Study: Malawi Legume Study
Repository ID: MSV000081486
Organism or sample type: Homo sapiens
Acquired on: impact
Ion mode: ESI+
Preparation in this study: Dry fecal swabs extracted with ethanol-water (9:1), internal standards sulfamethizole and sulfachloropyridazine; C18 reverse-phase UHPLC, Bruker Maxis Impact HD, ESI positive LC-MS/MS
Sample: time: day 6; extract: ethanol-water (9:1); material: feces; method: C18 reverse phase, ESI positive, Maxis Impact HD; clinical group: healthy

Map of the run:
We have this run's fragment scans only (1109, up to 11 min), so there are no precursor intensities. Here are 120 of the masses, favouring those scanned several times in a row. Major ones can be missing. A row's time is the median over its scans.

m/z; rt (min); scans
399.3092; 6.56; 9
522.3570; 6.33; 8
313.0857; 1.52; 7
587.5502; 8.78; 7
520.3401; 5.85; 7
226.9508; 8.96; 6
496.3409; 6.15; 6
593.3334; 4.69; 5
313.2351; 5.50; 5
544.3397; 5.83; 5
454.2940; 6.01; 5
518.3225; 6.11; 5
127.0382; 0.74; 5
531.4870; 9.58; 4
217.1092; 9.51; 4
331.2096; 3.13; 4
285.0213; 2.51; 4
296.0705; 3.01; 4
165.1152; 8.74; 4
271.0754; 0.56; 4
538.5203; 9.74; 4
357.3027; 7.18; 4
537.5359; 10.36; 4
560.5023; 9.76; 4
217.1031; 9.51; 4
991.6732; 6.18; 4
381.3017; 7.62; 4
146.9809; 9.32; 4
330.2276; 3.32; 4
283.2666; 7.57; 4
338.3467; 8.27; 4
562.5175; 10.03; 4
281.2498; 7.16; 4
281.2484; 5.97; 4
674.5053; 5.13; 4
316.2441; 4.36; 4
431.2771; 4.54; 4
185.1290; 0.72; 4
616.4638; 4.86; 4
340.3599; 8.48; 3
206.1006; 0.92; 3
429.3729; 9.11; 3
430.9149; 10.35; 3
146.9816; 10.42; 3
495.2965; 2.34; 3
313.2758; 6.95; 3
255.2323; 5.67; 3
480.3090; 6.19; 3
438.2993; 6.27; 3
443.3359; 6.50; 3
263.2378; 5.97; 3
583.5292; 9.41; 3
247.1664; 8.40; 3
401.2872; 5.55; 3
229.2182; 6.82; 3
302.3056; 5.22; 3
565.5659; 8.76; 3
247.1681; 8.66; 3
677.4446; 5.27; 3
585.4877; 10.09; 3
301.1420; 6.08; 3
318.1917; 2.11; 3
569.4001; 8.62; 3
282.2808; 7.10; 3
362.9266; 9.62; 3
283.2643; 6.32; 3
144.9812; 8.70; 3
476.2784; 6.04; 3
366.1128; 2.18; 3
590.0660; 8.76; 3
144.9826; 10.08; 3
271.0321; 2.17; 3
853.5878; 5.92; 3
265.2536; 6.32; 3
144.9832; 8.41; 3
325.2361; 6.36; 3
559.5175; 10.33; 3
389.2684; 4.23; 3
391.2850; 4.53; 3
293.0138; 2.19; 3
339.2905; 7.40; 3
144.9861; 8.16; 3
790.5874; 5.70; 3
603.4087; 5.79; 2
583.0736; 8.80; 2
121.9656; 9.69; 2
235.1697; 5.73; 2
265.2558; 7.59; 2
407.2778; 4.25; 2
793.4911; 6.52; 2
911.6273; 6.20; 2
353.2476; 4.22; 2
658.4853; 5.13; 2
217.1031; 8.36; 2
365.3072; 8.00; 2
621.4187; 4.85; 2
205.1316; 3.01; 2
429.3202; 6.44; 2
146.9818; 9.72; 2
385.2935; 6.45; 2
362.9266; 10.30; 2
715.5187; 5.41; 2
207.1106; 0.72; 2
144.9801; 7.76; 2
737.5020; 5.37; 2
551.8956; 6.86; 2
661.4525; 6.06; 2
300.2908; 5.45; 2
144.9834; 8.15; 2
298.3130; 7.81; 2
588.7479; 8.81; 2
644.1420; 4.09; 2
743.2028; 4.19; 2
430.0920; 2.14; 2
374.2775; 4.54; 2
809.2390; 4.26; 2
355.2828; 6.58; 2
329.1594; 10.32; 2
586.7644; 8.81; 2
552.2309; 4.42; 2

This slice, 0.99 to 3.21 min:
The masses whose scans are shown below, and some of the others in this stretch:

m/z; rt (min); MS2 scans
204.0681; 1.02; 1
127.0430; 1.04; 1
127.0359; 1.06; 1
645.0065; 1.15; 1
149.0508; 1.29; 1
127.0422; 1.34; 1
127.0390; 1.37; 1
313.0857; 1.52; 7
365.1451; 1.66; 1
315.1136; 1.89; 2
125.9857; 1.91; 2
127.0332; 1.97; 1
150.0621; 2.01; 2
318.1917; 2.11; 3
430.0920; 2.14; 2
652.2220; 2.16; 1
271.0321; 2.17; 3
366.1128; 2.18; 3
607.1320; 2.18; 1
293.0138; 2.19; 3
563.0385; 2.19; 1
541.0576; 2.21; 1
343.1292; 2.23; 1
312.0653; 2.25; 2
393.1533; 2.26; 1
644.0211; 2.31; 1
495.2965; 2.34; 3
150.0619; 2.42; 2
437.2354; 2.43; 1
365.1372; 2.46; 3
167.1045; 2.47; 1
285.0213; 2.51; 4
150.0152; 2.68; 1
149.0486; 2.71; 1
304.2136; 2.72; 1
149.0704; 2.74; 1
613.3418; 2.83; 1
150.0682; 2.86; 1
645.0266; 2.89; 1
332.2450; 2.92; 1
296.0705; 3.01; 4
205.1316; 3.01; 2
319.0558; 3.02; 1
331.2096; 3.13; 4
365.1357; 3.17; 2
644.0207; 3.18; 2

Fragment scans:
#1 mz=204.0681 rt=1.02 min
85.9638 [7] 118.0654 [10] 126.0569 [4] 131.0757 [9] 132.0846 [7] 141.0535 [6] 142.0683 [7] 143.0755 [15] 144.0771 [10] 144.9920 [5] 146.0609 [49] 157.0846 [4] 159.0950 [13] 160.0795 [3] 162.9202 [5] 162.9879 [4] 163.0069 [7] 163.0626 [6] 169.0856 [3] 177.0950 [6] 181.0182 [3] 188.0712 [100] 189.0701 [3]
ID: Reads as calcium adduct ion (CaC10H14NO+). Confidence 0.51.

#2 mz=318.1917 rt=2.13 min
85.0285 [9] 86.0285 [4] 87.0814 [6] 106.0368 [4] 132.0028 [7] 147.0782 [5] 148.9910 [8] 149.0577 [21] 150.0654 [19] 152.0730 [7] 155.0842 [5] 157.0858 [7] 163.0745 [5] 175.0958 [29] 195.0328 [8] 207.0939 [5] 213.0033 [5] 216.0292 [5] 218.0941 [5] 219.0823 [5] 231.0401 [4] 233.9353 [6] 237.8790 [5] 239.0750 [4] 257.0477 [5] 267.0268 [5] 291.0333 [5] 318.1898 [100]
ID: The ion is C15H28NO6+. A better scan would help confirm this.

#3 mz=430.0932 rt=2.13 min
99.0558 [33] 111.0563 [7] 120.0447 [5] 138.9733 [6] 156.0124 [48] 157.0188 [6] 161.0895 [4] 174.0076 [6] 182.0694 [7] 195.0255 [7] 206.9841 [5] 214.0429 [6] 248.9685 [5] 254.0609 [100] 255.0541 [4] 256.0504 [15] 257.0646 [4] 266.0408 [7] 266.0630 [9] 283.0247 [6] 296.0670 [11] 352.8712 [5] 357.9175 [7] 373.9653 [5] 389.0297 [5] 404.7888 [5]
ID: [M+H]+ of C16H19N3O9S; best candidate, uncertain: Cc1cc(N(C2OC(C(=O)O)C(O)C(O)C2O)S(=O)(=O)c2ccc(N)cc2)no1. A better scan would help confirm this. Confidence 0.62.
Candidates for C16H19N3O9S [M+H]+, with the chance of each: Cc1cc(N(C2OC(C(=O)O)C(O)C(O)C2O)S(=O)(=O)c2ccc(N)cc2)no1 (0.62); Cc1cc(N(C(=O)C2OC(O)C(O)C(O)C2O)S(=O)(=O)c2ccc(N)cc2)no1 (0.03); not listed (0.35)
Assigned peaks: 99.0558 C4H7N2O+; 111.0563 C5H7N2O+; 120.0447 C7H6NO+; 156.0124 C6H6NO2S+; 174.0076 C2H8NO6S+; 214.0429 C11H8N3S+; 255.0541 C8H15O7S+; 256.0504 C7H14NO7S+; 266.0408 C10H8N3O6+; 266.0630 C7H12N3O8+; 296.0670 C15H10N3O4+

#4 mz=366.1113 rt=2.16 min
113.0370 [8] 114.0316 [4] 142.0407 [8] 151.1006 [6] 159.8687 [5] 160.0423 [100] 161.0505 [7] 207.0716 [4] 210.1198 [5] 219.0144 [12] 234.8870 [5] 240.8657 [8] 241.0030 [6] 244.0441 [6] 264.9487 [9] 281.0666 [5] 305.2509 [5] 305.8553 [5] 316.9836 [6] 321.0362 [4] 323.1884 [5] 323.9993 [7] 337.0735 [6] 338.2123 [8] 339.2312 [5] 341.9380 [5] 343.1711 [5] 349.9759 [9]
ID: Ion C16H20N3O5S+, likely [M+H]+ of C16H19N3O5S; structure open. A better scan would help confirm this. Confidence 0.88.
Assigned peaks: 160.0423 C6H10NO2S+; 244.0441 C13H10NO2S+

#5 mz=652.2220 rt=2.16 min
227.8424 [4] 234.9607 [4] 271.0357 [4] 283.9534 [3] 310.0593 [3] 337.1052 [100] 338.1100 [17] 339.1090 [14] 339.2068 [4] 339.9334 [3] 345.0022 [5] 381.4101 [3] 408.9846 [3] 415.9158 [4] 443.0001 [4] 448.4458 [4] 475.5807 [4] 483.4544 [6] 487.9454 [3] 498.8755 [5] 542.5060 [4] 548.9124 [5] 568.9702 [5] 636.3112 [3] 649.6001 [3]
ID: Tentative formulas, best first: C30H38NO15+ 0.13. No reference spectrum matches.

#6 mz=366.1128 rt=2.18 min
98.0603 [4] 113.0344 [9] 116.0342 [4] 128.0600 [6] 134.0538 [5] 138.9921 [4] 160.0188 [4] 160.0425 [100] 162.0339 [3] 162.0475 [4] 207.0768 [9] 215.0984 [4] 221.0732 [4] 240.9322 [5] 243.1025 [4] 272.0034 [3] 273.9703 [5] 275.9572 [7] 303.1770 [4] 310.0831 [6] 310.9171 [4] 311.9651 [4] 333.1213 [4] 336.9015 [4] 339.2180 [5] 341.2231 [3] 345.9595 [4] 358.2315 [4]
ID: Ion C16H20N3O5S+, likely [M+H]+ of C16H19N3O5S; structure open. Confidence 0.94.
Assigned peaks: 113.0344 C4H5N2O2+; 160.0425 C6H10NO2S+; 207.0768 C10H11N2O3+

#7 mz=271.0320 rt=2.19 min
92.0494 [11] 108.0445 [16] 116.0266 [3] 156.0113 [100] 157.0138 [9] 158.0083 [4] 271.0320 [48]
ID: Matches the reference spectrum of sulfamethizole. Formula C9H10N4O2S2, ion [M+H]+, structure Cc1nnc(NS(=O)(=O)c2ccc(N)cc2)s1.
Assigned peaks: 92.0494 C6H6N+ (piece *c1ccc(N)cc1); 108.0445 C6H6NO+; 116.0266 C3H6N3S+; 156.0113 C6H6NO2S+ (piece *S(=O)(=O)c1ccc(N)cc1); 158.0083 C6H8NS2+; 271.0320 precursor

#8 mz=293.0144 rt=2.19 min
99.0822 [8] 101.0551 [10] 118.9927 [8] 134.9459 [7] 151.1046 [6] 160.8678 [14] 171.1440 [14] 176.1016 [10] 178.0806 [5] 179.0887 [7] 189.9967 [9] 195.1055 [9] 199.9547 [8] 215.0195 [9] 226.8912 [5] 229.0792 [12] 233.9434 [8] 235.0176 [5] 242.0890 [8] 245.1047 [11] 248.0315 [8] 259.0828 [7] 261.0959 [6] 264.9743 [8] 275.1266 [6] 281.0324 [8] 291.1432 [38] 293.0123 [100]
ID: Elutes with scan 7, and together they fit one molecule, C9H10N4O2S2, as [M+H]+ there and [M+Na]+ here. That would make the ion C9H10N4NaO2S2+.

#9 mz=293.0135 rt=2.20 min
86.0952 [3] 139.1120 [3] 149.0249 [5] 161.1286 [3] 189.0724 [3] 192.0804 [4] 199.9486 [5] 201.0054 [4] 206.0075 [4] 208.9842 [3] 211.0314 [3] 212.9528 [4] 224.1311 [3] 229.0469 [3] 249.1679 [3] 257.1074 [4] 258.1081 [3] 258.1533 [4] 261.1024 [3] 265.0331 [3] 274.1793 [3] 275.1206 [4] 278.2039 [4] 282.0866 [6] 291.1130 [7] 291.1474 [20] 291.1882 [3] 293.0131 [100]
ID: Comes out with scan 7, and together they fit one molecule, C9H10N4O2S2, as [M+H]+ there and [M+Na]+ here. So this ion is probably C9H10N4NaO2S2+.

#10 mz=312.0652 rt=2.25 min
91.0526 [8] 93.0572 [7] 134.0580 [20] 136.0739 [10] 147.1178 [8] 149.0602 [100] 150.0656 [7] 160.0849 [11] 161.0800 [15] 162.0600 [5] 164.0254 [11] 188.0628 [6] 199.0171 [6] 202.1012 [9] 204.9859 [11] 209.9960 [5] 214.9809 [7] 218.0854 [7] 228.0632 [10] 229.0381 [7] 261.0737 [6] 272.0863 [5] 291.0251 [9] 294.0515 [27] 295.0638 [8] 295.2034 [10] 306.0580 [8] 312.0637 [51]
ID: [M+H]+ of C12H13N3O5S; best candidate, uncertain: N4-acetyl-5-hydroxysulfamethoxazole*, CC(=O)Nc1ccc(S(=O)(=O)Nc2cc(CO)on2)cc1. A better scan would help confirm this. Confidence 0.57.
Candidates for C12H13N3O5S [M+H]+, with the chance of each: N4-acetyl-5-hydroxysulfamethoxazole*, CC(=O)Nc1ccc(S(=O)(=O)Nc2cc(CO)on2)cc1 (0.57); COc1cc(NS(=O)(=O)c2ccc(NC(C)=O)cc2)no1 (in silico) (0.03); not listed (0.40)
Assigned peaks: 149.0602 C9H9O2+; 199.0171 C7H7N2O3S+; 209.9960 C7H4N3O3S+; 228.0632 C8H10N3O5+ (C4H4S lost); 312.0637 precursor

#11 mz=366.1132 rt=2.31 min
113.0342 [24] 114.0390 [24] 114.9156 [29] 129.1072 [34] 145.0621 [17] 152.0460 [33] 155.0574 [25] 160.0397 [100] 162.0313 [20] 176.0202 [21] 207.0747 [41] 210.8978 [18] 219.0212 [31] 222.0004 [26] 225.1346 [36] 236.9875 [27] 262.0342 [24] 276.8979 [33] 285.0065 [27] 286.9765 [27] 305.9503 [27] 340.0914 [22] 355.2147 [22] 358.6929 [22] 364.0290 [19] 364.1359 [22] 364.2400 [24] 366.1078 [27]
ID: The ion is C16H20N3O5S+. A better scan would help confirm this.

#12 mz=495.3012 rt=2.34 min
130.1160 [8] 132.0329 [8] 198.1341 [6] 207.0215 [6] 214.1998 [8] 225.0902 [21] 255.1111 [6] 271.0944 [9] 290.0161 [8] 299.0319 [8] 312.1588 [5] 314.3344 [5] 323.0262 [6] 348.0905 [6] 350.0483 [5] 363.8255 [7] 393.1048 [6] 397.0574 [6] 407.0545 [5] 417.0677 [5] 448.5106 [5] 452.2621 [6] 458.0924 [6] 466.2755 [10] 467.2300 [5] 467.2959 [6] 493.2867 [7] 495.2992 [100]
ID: Best ion formula, uncertain: C28H39N4O4+. A better scan would help confirm this.

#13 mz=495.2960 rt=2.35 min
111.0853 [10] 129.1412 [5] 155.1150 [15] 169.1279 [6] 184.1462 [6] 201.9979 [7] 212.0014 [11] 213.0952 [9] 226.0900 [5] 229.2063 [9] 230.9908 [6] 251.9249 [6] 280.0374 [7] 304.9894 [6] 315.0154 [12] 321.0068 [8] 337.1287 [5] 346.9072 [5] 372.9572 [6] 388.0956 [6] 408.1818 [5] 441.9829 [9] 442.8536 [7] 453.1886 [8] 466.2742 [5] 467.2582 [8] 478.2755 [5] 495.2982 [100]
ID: Best ion formula, uncertain: C28H39N4O4+. A better scan would help confirm this.

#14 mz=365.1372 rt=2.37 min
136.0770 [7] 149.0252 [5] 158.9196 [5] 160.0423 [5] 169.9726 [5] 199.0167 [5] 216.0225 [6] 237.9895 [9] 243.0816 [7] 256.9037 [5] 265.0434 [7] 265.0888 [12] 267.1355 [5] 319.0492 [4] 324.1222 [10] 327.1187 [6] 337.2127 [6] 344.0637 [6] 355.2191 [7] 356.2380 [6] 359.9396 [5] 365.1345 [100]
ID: Best ion formula, uncertain: C20H22NaO5+. This ion alone may not settle the call.

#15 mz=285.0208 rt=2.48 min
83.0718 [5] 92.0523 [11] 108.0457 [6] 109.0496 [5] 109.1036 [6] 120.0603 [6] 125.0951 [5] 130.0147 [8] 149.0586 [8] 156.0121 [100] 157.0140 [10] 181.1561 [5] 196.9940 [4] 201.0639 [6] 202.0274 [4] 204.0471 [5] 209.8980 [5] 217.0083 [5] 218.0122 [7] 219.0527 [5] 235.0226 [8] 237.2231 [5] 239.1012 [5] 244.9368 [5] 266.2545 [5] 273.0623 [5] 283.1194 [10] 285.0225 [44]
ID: [M+H]+ of C10H9ClN4O2S; best candidate, uncertain: Sulfaclozine, Nc1ccc(S(=O)(=O)Nc2cncc(Cl)n2)cc1. Confidence 0.58.
Candidates for C10H9ClN4O2S [M+H]+, with the chance of each: Sulfaclozine, Nc1ccc(S(=O)(=O)Nc2cncc(Cl)n2)cc1 (0.58); Sulfachloropyridazine, Nc1ccc(S(=O)(=O)Nc2ccc(Cl)nn2)cc1 (0.35); not listed (0.07)
Assigned peaks: 108.0457 C6H6NO+; 156.0121 C6H6NO2S+; 196.9940 C8H6ClN2S+ (C2H4N2O2 lost); 218.0122 C10H5ClN3O+; 285.0225 precursor

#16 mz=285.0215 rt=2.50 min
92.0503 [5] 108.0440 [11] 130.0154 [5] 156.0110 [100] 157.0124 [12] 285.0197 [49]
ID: [M+H]+ of C10H9ClN4O2S, probably Sulfachloropyridazine, Nc1ccc(S(=O)(=O)Nc2ccc(Cl)nn2)cc1. Confidence 0.88.
Candidates for C10H9ClN4O2S [M+H]+, with the chance of each: Sulfachloropyridazine, Nc1ccc(S(=O)(=O)Nc2ccc(Cl)nn2)cc1 (0.88); Sulfaclozine, Nc1ccc(S(=O)(=O)Nc2cncc(Cl)n2)cc1 (0.04); not listed (0.08)
Assigned peaks: 92.0503 C6H6N+ (piece *c1ccc(N)cc1); 108.0440 C6H6NO+; 156.0110 C6H6NO2S+ (piece *S(=O)(=O)c1ccc(N)cc1); 285.0197 precursor

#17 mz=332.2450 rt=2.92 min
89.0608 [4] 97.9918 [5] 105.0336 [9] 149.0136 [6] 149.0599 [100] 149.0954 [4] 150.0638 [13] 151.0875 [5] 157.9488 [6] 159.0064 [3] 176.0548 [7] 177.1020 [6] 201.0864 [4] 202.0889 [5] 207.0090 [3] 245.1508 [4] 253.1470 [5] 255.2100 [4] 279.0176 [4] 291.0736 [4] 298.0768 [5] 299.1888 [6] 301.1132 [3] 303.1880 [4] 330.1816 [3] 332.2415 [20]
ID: Tentative formulas, best first: C17H34NO5+ 0.19. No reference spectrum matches.

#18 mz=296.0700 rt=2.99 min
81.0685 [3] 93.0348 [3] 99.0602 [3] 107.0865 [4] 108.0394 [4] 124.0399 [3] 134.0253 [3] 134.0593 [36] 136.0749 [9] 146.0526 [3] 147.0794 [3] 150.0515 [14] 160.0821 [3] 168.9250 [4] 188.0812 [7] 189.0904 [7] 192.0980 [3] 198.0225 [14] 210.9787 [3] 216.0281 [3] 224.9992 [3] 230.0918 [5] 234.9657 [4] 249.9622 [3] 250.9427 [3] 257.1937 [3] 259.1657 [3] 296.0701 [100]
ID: C12H13N3O4S, seen as [M+H]+; assigned to Acetyl-sulfamethoxazole, CC(=O)Nc1ccc(S(=O)(=O)Nc2cc(C)on2)cc1. Confidence 1.00.
Candidates for C12H13N3O4S [M+H]+, with the chance of each: Acetyl-sulfamethoxazole, CC(=O)Nc1ccc(S(=O)(=O)Nc2cc(C)on2)cc1 (1.00); not listed (0.00)
Assigned peaks: 93.0348 C6H5O+; 107.0865 C8H11+; 124.0399 C6H6NO2+; 134.0593 C8H8NO+ (piece *c1ccc(NC(C)=O)cc1); 136.0749 C8H10NO+ (piece *c1ccc(NC(C)=O)cc1); 150.0515 C3H8N3O4+; 188.0812 C10H10N3O+; 198.0225 C8H8NO3S+ (piece *S(=O)(=O)c1ccc(NC(C)=O)cc1); 216.0281 C11H6NO4+; 230.0918 C12H12N3O2+ (H2O2S lost); 296.0701 precursor

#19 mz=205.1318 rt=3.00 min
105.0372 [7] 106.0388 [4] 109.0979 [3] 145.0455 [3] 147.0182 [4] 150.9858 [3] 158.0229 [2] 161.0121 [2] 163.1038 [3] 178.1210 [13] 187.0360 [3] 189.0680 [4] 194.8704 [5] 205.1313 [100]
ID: The ion is C10H18N2NaO+. A better scan would help confirm this.

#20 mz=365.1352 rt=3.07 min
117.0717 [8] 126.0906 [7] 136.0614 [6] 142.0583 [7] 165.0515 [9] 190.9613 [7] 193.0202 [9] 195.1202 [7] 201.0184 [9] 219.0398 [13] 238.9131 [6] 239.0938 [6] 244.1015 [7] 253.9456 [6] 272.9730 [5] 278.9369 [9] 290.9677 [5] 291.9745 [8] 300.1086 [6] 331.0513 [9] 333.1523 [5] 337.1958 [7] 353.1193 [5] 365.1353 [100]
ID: Best ion formula, uncertain: C20H22NaO5+. This ion alone may not settle the call.

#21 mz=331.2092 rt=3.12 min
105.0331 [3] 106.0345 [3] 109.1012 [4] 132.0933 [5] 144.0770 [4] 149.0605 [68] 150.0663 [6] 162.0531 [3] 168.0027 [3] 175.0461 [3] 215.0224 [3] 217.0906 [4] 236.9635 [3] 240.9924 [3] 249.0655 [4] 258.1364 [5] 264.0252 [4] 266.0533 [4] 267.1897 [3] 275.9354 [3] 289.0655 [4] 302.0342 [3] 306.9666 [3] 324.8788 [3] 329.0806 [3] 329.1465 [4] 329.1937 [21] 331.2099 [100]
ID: By mass alone: 109.1012 C8H13+. No formula scored well. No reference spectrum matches.

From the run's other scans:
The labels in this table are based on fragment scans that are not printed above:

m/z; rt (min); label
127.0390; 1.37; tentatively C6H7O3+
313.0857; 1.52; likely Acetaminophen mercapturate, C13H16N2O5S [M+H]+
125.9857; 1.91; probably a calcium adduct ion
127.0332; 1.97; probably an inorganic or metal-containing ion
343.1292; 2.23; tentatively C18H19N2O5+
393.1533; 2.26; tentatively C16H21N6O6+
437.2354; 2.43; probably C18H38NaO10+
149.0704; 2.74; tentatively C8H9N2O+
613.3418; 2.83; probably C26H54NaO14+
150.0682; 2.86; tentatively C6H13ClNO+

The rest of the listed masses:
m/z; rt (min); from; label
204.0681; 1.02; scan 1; probably a calcium adduct ion
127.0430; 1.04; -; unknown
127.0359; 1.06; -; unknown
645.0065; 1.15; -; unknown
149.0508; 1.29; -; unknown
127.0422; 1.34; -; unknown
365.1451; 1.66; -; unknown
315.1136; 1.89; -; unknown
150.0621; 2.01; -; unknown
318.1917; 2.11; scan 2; probably C15H28NO6+
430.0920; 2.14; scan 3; tentatively Cc1cc(N(C2OC(C(=O)O)C(O)C(O)C2O)S(=O)(=O)c2ccc(N)cc2)no1, C16H19N3O9S [M+H]+
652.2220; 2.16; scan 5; unknown
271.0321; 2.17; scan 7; putatively sulfamethizole, C9H10N4O2S2 [M+H]+, often an added standard
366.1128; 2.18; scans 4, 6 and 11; probably C16H19N3O5S [M+H]+
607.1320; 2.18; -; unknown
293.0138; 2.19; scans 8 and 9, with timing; probably [M+Na]+ of the molecule that gives 271.0321 (putatively sulfamethizole), often an added standard
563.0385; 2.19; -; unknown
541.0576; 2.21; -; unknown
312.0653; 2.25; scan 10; probably C12H13N3O5S [M+H]+
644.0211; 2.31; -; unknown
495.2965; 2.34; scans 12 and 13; tentatively C28H39N4O4+
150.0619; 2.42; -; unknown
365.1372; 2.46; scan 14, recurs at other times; tentatively C20H22NaO5+ (perhaps background, or a peak's tail)
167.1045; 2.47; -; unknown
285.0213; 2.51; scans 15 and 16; likely Sulfachloropyridazine, C10H9ClN4O2S [M+H]+, often an added standard
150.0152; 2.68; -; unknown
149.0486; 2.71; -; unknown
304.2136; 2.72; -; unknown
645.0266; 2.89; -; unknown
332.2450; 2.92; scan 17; unknown
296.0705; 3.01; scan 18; Acetyl-sulfamethoxazole, C12H13N3O4S [M+H]+
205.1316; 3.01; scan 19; probably C10H18N2NaO+
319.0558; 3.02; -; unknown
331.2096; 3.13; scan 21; unknown
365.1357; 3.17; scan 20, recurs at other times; tentatively C20H22NaO5+ (perhaps background, or a peak's tail)
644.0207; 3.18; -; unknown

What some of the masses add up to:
- At 2.17 min, 2 masses probably come from one molecule, putatively sulfamethizole (C9H10N4O2S2), often an added standard: 271.0321 [M+H]+ and 293.0138 [M+Na]+.